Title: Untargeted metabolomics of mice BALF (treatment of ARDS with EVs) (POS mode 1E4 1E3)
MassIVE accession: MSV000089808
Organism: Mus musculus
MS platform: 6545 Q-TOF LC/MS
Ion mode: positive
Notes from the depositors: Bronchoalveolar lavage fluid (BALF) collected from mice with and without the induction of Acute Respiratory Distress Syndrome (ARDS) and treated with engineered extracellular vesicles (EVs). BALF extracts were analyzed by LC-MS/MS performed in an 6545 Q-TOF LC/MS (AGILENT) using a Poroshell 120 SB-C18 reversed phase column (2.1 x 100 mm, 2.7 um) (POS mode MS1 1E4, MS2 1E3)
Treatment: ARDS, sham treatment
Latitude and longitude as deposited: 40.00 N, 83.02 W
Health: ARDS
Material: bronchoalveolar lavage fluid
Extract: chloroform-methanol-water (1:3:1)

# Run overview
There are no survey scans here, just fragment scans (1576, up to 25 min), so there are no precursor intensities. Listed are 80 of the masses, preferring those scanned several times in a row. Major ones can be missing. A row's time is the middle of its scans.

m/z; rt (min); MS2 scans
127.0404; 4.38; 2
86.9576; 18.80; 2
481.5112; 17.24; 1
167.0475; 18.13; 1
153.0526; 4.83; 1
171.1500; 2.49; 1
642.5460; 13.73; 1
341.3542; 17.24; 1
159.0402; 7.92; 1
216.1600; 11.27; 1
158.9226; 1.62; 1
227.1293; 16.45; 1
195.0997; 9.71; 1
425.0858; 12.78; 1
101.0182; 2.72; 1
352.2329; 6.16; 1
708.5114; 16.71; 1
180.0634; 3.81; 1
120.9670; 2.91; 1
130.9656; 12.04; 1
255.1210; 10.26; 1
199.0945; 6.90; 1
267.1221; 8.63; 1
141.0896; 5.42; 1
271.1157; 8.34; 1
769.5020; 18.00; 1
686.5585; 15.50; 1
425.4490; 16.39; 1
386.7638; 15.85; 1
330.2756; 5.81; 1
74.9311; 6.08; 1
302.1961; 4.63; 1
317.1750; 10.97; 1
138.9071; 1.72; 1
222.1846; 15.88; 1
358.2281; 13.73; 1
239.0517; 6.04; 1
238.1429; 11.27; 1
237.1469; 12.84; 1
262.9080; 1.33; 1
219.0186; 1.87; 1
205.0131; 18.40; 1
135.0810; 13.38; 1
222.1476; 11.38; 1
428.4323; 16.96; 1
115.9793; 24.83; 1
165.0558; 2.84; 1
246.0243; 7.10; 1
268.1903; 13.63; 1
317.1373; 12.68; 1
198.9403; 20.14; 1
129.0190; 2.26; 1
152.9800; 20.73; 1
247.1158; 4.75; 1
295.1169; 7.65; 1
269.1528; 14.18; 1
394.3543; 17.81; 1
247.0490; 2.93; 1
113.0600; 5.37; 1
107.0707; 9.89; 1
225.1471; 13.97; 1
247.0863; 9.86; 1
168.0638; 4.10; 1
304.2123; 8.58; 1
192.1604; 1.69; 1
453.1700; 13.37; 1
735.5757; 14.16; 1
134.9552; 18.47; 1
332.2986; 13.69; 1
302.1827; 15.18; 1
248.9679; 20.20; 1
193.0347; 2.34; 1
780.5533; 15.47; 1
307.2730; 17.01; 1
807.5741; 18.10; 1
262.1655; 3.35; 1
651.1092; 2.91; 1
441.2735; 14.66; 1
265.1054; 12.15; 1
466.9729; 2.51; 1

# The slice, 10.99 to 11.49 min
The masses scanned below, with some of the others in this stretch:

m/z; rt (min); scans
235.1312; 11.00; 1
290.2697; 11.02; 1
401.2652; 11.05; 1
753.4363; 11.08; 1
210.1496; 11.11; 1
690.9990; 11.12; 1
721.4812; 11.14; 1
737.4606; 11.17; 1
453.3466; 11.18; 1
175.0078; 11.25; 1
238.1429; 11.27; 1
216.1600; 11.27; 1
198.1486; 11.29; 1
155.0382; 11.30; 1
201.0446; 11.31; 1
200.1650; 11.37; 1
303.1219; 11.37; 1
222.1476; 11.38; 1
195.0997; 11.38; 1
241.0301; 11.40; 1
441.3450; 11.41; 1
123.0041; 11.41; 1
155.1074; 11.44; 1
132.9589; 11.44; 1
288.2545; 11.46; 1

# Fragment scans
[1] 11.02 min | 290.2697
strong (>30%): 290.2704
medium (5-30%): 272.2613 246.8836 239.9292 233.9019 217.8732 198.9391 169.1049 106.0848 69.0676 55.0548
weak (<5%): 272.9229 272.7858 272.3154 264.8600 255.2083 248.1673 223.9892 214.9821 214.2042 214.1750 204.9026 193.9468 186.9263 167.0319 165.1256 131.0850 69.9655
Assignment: Best ion formula, uncertain: C16H36NO3+. A better scan would help confirm this.

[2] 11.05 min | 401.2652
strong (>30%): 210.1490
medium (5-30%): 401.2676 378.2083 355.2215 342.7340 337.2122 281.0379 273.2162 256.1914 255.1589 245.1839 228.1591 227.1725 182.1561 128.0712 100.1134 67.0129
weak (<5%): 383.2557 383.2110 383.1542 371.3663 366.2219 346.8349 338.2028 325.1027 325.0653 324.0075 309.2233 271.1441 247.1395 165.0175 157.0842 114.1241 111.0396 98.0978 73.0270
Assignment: Mass differences fit C2H6O to 355.2215. Tentative formulas, best first: C20H37N2O6+, score 0.63. Top candidate: [M+H]+ of C20H36N2O6. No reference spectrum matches.

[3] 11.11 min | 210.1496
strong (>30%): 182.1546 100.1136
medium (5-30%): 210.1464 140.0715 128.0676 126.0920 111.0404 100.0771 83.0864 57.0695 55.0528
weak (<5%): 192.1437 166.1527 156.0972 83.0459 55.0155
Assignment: Mass differences fit CO to 182.1546. The ion is C12H20NO2+. A better scan would help confirm this. Confidence 0.97.

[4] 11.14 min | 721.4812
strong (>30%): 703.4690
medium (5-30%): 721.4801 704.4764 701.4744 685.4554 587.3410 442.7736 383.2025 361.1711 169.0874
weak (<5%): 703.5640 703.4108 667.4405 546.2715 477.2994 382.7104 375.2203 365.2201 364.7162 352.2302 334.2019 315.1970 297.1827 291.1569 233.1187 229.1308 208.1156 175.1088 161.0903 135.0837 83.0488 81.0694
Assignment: Mass differences fit H2O to 703.4690, 2 H2O to 685.4554. Assigned ions: 703.4690 C43H63N2O6+, 685.4554 C43H61N2O5+, 477.2994 C31H41O4+, 383.2025 C27H27O2+, 361.1711 C26H21N2+. Ion C43H65N2O7+, likely [M+H]+ of C43H64N2O7; structure open. Confidence 0.82.

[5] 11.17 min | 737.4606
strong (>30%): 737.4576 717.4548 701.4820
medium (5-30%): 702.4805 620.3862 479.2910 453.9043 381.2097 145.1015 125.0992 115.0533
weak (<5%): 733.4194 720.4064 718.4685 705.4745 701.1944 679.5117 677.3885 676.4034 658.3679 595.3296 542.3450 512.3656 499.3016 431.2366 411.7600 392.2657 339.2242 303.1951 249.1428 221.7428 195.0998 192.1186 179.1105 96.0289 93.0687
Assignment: Mass differences fit HF to 717.4548, HCl to 701.4820. No formula scored well. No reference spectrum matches.

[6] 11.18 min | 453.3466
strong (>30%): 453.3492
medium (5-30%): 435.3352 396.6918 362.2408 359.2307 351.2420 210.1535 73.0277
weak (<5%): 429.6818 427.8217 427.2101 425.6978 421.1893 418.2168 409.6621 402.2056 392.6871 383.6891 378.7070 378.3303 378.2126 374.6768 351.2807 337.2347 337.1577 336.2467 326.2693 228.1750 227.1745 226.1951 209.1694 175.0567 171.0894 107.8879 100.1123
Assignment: Mass differences fit H2O to 435.3352. No formula scored well. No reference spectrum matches.

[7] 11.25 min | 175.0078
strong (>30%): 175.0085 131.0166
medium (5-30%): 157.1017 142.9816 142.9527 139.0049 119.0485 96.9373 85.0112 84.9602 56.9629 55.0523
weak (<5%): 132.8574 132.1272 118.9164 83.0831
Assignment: Mass differences fit CH4O to 142.9816, CO2 to 131.0166. No formula scored well. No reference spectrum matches.

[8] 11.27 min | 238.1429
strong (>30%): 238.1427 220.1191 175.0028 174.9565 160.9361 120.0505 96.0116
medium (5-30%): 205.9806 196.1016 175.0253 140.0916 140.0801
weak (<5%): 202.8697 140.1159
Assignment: The ion is C11H21NNaO3+. Another ion of the same compound would help confirm this. Some main peaks are unassigned, so the spectrum may be mixed.

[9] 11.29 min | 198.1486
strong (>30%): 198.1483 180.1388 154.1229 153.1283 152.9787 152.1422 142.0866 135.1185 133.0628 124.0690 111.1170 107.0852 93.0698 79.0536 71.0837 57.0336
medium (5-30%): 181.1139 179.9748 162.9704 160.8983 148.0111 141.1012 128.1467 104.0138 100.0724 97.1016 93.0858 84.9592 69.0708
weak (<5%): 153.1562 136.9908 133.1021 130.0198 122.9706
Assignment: Mass differences fit CH2O2 to 152.1422, C3H9NO2 to 107.0852. Ion C11H20NO2+, likely [M+H]+ of C11H19NO2; structure open. A better scan would help confirm this. Confidence 0.75.
Structure candidates for C11H19NO2 [M+H]+, most likely first:
azacyclododecane-2,12-dione, O=C1CCCCCCCCCC(=O)N1 19%
other 81%

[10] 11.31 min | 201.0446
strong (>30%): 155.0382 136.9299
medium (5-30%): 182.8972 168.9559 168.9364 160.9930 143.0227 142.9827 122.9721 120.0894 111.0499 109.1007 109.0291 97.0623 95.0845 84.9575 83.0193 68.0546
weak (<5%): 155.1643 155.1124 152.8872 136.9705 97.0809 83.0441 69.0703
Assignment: Mass differences fit CH2O2 to 155.0382. No formula scored well. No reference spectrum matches.

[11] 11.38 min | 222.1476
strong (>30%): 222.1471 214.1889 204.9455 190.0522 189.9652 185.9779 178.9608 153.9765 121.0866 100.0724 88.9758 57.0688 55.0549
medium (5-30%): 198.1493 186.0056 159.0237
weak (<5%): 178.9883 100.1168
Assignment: The ion is C11H21NNaO2+. Another ion of the same compound would help confirm this. Some main peaks are unassigned, so the spectrum may be mixed.

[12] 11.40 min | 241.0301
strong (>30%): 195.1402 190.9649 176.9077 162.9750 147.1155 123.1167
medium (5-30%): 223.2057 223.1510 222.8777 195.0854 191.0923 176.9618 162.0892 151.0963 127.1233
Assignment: No formula scored well. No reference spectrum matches.

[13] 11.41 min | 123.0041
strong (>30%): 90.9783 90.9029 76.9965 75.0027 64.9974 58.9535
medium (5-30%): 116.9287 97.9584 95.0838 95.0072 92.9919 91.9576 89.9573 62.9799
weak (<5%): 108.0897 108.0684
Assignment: Reads as inorganic or metal-containing ion. A better scan would help confirm this. Confidence 0.78.

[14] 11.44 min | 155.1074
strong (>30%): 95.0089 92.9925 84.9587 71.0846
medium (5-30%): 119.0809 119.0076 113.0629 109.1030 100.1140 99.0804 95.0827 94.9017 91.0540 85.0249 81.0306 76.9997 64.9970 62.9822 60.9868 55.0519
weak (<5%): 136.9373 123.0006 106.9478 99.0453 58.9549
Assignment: Best ion formula, uncertain: C9H15O2+. Some main peaks are unassigned, so the spectrum may be mixed.

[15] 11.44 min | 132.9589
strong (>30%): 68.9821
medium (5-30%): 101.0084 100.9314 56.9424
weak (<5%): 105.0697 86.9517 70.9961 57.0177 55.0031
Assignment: Reads as inorganic or metal-containing ion. Confidence 0.80.

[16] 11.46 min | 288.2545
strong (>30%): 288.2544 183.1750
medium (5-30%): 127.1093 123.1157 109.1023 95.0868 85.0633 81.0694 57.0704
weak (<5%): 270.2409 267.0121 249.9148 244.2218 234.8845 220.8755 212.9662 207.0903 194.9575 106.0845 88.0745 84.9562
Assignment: Best ion formula, uncertain: C16H34NO3+. A better scan would help confirm this. Confidence 0.81.

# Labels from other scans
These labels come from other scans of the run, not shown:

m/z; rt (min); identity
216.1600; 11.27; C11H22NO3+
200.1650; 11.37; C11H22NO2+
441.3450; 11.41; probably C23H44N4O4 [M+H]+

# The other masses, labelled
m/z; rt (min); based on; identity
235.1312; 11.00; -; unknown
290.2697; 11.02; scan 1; tentatively C16H36NO3+
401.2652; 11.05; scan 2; unknown
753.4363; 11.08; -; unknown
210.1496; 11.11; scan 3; probably C12H20NO2+
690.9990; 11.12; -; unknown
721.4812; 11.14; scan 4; probably C43H64N2O7 [M+H]+
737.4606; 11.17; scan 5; unknown
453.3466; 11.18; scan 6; unknown
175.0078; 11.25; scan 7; unknown
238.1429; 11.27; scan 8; probably C11H21NNaO3+ (the spectrum may be mixed)
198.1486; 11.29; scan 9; probably C11H19NO2 [M+H]+
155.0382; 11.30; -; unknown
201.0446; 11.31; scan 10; unknown
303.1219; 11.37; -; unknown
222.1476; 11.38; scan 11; probably C11H21NNaO2+ (the spectrum may be mixed)
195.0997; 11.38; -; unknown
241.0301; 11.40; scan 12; unknown
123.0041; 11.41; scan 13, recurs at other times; probably an inorganic or metal-containing ion (perhaps background, or a peak's tail)
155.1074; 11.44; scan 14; tentatively C9H15O2+ (the spectrum may be mixed)
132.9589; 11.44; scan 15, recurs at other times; probably an inorganic or metal-containing ion (perhaps background, or a peak's tail)
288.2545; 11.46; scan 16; tentatively C16H34NO3+